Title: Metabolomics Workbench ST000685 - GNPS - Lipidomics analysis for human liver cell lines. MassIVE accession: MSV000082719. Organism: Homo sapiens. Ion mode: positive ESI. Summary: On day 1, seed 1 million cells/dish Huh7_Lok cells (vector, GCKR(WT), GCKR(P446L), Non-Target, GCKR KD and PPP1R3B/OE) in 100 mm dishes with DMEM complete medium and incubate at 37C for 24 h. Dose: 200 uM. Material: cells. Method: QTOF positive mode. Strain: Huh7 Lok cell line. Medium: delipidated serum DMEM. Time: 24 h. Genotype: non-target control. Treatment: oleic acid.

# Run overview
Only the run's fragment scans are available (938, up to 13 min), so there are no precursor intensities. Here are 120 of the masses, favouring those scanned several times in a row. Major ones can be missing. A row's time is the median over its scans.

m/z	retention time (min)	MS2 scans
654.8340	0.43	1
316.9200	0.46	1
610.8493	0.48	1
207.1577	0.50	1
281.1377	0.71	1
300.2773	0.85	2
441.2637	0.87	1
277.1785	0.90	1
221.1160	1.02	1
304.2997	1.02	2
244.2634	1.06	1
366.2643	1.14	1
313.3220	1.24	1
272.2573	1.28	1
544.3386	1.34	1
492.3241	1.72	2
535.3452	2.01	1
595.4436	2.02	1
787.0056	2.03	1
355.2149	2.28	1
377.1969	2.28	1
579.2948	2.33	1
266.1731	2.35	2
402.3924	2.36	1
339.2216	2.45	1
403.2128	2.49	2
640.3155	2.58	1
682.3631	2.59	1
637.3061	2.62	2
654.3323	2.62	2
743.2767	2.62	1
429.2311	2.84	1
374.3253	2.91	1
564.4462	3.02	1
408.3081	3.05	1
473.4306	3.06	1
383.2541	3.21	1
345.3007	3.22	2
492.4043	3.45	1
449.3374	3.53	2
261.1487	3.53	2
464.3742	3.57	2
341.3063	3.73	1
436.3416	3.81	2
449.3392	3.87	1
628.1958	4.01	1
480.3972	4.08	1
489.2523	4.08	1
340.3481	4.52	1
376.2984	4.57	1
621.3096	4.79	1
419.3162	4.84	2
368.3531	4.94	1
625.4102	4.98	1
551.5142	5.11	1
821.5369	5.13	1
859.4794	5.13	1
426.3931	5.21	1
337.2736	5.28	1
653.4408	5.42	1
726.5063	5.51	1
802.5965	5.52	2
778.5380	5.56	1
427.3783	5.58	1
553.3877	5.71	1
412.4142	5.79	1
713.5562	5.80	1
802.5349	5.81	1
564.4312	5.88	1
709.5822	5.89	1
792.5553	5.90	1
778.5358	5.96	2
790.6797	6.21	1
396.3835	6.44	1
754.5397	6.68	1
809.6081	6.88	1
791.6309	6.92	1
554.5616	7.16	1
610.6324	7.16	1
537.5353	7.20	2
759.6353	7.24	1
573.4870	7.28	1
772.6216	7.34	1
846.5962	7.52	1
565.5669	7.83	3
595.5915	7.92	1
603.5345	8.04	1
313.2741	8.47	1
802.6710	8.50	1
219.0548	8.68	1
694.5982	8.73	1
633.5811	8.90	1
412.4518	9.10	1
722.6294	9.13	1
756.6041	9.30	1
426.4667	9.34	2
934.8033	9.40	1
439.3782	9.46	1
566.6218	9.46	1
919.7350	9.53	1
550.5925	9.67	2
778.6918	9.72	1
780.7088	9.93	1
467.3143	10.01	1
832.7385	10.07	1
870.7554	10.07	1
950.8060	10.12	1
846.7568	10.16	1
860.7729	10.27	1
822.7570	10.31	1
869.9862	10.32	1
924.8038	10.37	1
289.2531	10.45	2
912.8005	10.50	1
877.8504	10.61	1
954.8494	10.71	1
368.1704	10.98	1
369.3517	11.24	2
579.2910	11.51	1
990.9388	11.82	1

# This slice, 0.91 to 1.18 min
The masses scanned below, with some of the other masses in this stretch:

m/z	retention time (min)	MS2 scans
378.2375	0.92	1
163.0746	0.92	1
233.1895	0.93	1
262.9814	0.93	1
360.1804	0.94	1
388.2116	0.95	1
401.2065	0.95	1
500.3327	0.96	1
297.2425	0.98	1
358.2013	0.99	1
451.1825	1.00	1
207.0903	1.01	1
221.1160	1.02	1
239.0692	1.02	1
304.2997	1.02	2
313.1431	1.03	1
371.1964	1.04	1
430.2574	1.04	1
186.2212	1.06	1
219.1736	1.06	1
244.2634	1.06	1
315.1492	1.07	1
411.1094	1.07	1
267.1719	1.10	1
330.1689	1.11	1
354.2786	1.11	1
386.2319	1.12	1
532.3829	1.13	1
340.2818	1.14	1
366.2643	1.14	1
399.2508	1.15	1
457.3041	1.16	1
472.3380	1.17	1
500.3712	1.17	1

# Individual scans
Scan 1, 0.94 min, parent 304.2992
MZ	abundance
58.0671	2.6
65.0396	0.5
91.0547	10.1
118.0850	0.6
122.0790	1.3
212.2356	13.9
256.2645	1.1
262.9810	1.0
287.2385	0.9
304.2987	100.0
Tentative formulas, best first: C21H38N+, score 0.70. Assuming C21H38N+: fragments: 212.2356 C14H30N+, 91.0547 C7H7+.

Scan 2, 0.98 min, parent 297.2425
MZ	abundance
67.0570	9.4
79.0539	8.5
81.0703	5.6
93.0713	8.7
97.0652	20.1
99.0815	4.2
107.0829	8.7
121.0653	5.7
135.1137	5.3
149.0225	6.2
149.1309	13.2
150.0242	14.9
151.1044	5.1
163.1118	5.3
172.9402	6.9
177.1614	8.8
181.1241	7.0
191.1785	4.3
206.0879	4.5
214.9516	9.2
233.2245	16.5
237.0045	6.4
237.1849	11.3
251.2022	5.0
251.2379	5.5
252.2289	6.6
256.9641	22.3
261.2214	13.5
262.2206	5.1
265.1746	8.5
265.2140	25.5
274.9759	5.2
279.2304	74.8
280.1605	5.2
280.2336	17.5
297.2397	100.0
Composition C18H33O3+; not identified further.
Annotated peaks: m/z 297.2397 precursor; m/z 279.2304 C18H31O2+ loss of H2O; m/z 265.2140 C17H29O2+ loss of CH4O; m/z 261.2214 C18H29O+ loss of 2 H2O; m/z 237.1849 C15H25O2+ loss of C3H8O; m/z 233.2245 C17H29+ loss of CH2O2 + H2O; m/z 191.1785 C14H23+; m/z 163.1118 C11H15O+; m/z 149.1309 C11H17+; m/z 121.0653 C8H9O+; m/z 97.0652 C6H9O+; m/z 81.0703 C6H9+; m/z 79.0539 C6H7+

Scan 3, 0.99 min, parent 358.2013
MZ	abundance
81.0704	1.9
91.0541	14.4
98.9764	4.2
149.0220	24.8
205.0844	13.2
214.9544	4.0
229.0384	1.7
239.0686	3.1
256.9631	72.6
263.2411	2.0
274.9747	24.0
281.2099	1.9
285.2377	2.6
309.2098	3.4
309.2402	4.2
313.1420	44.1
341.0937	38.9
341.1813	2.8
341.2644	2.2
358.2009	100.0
Neutral losses: C2H7N to 313.1420. By mass alone: 91.0541 C7H7+. Often a marker: 91.0541 (benzyl or tropylium); isomers are possible.

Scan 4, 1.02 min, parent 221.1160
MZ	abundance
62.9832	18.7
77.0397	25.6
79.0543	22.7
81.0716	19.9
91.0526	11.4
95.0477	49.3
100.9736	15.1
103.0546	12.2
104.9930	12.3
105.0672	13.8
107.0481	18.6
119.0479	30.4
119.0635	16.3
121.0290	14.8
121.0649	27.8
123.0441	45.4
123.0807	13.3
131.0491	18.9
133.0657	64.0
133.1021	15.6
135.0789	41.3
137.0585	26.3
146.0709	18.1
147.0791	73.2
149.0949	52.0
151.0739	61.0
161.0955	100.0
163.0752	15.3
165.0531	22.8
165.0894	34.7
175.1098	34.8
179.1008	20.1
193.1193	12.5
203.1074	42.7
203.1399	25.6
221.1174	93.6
Best ion formula, uncertain: C13H17O3+.
Annotated peaks: m/z 221.1174 precursor; m/z 175.1098 C12H15O+ loss of CH2O2; m/z 165.0894 C10H13O2+ loss of C3H4O; m/z 165.0531 C9H9O3+ loss of C4H8; m/z 163.0752 C10H11O2+ loss of C3H6O; m/z 161.0955 C11H13O+ loss of C2H4O2; m/z 151.0739 C9H11O2+ loss of C4H6O; m/z 149.0949 C10H13O+ loss of C3H4O2; m/z 147.0791 C10H11O+ loss of C3H6O2; m/z 137.0585 C8H9O2+ loss of C5H8O; m/z 135.0789 C9H11O+ loss of C4H6O2; m/z 131.0491 C9H7O+ loss of C4H10O2; m/z 123.0807 C8H11O+ loss of C5H6O2; m/z 123.0441 C7H7O2+ loss of C6H10O; m/z 121.0649 C8H9O+; m/z 121.0290 C7H5O2+; m/z 119.0479 C8H7O+; m/z 107.0481 C7H7O+; m/z 103.0546 C8H7+; m/z 95.0477 C6H7O+; m/z 79.0543 C6H7+

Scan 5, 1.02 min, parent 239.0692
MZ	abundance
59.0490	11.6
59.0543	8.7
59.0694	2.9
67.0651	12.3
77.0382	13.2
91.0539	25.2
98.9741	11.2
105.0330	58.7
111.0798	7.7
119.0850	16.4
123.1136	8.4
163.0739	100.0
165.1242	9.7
Composition C15H11O3+; not identified further. A better scan would help confirm this.

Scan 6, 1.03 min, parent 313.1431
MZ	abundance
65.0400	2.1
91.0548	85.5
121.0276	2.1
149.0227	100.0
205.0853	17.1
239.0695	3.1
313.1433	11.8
[M+H]+ of C19H20O4; probably Benzyl butyl phthalate, CCCCOC(=O)c1ccccc1C(=O)OCc1ccccc1 or a near isomer. Likely class: Benzene and substituted derivatives.
Annotated peaks: m/z 313.1433 precursor; m/z 205.0853 C12H13O3+; m/z 149.0227 C8H5O3+; m/z 91.0548 C7H7+
Ranked candidates for C19H20O4 [M+H]+: 0.45 Benzyl butyl phthalate, CCCCOC(=O)c1ccccc1C(=O)OCc1ccccc1; 0.55 other

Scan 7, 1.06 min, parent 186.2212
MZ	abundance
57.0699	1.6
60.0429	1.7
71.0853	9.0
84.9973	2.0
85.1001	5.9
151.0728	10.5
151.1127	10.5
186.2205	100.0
Composition C12H28N+; not identified further.

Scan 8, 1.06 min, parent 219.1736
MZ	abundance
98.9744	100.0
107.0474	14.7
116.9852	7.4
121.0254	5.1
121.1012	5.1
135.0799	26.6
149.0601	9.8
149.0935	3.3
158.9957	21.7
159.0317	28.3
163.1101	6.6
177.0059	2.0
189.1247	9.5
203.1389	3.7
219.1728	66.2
Best ion formula, uncertain: C15H23O+. This spectrum alone may not be enough to confirm it. Much of the strong signal is not assigned to this ion.

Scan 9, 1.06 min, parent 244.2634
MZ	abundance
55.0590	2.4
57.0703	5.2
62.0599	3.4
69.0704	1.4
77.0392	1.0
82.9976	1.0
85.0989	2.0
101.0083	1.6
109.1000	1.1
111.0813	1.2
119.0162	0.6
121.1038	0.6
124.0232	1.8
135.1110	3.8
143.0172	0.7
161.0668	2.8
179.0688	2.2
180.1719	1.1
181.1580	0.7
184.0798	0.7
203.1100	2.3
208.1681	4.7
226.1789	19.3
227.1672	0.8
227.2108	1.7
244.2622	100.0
By mass alone: 62.0599 C2H8NO+, 57.0703 C4H9+.

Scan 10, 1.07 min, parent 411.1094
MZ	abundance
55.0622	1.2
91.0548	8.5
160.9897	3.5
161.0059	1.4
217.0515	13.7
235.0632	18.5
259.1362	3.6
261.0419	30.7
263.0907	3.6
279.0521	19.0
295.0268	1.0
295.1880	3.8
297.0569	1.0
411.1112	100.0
Tentative formulas, best first: C19H23O8S+, score 0.28. By mass alone: 91.0548 C7H7+. Often a marker: 91.0548 (benzyl or tropylium); isomers are possible.

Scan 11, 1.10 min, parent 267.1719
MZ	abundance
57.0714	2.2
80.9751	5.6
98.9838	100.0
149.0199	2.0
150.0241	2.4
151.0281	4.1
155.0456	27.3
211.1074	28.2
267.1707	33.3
[M+H]+ of C12H27O4P: Tributyl phosphate, CCCCOP(=O)(OCCCC)OCCCC. Likely class: Organic phosphoric acids and derivatives.
Annotated peaks: m/z 267.1707 precursor; m/z 211.1074 C8H20O4P+ (piece *OP(=O)(OCCCC)OCCCC); m/z 155.0456 C4H12O4P+; m/z 98.9838 H4O4P+
Ranked candidates for C12H27O4P [M+H]+: 0.92 Tributyl phosphate, CCCCOP(=O)(OCCCC)OCCCC; 0.08 other

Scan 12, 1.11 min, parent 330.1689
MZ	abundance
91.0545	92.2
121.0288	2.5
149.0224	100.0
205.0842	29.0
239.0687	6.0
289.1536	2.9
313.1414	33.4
[M+NH4]+ of C19H20O4: Benzyl butyl phthalate, CCCCOC(=O)c1ccccc1C(=O)OCc1ccccc1, or an isomer much like it. Likely class: Benzene and substituted derivatives.
Annotated peaks: m/z 313.1414 C19H21O4+ loss of NH3; m/z 205.0842 C12H13O3+; m/z 149.0224 C8H5O3+; m/z 91.0545 C7H7+

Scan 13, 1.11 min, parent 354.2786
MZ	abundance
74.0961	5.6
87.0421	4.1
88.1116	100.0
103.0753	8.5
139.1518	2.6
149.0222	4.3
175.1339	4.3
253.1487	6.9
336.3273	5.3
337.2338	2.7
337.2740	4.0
Tentative formulas, best first: C24H36NO+, score 0.74. Top candidate: [M+H]+ of C24H35NO. Assuming C24H36NO+: fragments: 88.1116 C5H14N+, 74.0961 C4H12N+.

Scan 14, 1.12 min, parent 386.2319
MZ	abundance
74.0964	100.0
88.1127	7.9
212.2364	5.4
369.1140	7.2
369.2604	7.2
Tentative formulas, best first: C23H32NO4+, score 0.47. By mass alone: 88.1127 C5H14N+, 74.0964 C4H12N+.

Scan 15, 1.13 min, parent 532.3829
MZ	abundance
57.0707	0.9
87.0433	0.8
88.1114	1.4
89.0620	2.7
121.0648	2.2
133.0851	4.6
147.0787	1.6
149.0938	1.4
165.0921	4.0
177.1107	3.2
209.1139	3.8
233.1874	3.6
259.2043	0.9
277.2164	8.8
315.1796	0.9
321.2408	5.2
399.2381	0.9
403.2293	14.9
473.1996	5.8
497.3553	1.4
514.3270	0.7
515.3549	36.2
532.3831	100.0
[M+NH4]+ of C28H50O8, probably CC(C)(C)CC(C)(C)c1ccc(OCCOCCOCCOCCOCCOCCOCCO)cc1. Likely class: Benzene and substituted derivatives.
Annotated peaks: m/z 532.3831 precursor; m/z 515.3549 C28H51O8+ loss of NH3; m/z 403.2293 C20H35O8+ (piece *c1ccc(OCCOCCOCCOCCOCCOCCOCCO)cc1); m/z 277.2164 C18H29O2+ (piece *CCOCCOc1ccc(C(C)(C)CC(C)(C)C)cc1); m/z 147.0787 C10H11O+; m/z 121.0648 C8H9O+
Ranked candidates for C28H50O8 [M+NH4]+: 0.73 CC(C)(C)CC(C)(C)c1ccc(OCCOCCOCCOCCOCCOCCOCCO)cc1; 0.03 CCCCCC(C)(C)c1ccc(OCCOCCOCCOCCOCCOCCOCCO)cc1; 0.24 other

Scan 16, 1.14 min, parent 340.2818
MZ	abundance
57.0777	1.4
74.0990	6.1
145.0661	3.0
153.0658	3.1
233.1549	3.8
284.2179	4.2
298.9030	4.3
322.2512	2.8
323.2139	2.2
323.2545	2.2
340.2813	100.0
Neutral losses: NH3 to 323.2545, C4H8 to 284.2179.

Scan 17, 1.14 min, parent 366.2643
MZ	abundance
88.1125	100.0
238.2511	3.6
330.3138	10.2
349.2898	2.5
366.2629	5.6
Best ion formula, uncertain: C21H36NO4+.
Annotated peaks: m/z 366.2629 precursor; m/z 88.1125 C5H14N+

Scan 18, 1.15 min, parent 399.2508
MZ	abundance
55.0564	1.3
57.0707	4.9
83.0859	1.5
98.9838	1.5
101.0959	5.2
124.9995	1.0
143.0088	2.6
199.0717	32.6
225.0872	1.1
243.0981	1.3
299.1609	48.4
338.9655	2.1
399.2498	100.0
Level 2: Tri(butoxyethyl)phosphate | C18H39O7P | [M+H]+ | CCCCOCCOP(=O)(OCCOCCCC)OCCOCCCC. Belongs to Organic acids and derivatives / Organic phosphoric acids and derivatives.
Annotated peaks: m/z 399.2498 precursor; m/z 299.1609 C12H28O6P+ (piece *OP(=O)(OCCOCCCC)OCCOCCCC); m/z 243.0981 C8H20O6P+; m/z 225.0872 C8H18O5P+; m/z 199.0717 C6H16O5P+; m/z 143.0088 C2H8O5P+; m/z 124.9995 C2H6O4P+; m/z 101.0959 C6H13O+ (piece *CCOCCCC); m/z 98.9838 H4O4P+; m/z 83.0859 C6H11+; m/z 57.0707 C4H9+ (piece *CCCC)

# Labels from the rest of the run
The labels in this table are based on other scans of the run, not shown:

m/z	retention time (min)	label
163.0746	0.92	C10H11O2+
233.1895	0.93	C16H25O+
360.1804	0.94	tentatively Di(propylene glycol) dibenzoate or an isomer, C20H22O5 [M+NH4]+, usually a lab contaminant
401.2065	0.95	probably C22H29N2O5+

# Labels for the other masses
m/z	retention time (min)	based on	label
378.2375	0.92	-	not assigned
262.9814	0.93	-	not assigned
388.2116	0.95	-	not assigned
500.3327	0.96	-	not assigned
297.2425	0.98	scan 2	C18H33O3+
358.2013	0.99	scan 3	not assigned
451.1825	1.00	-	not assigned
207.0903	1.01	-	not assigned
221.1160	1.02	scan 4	tentatively C13H17O3+
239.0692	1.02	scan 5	probably C15H11O3+
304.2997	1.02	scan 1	not assigned
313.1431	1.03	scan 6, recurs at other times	likely Benzyl butyl phthalate or an isomer, C19H20O4 [M+H]+, usually a lab contaminant (perhaps background, or a peak's tail)
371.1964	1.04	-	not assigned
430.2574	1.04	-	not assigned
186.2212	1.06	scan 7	probably C12H28N+
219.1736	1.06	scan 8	tentatively C15H23O+ (the spectrum may be mixed)
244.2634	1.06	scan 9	not assigned
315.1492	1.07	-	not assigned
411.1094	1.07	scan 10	not assigned
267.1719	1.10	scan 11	Tributyl phosphate, C12H27O4P [M+H]+, usually a lab contaminant
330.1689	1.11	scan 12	Benzyl butyl phthalate or an isomer, C19H20O4 [M+NH4]+, usually a lab contaminant
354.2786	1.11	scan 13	not assigned
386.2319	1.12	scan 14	not assigned
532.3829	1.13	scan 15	likely CC(C)(C)CC(C)(C)c1ccc(OCCOCCOCCOCCOCCOCCOCCO)cc1, C28H50O8 [M+NH4]+, usually a lab contaminant
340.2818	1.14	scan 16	not assigned
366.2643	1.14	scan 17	tentatively C21H36NO4+
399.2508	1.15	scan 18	putatively Tri(butoxyethyl)phosphate, C18H39O7P [M+H]+, usually a lab contaminant
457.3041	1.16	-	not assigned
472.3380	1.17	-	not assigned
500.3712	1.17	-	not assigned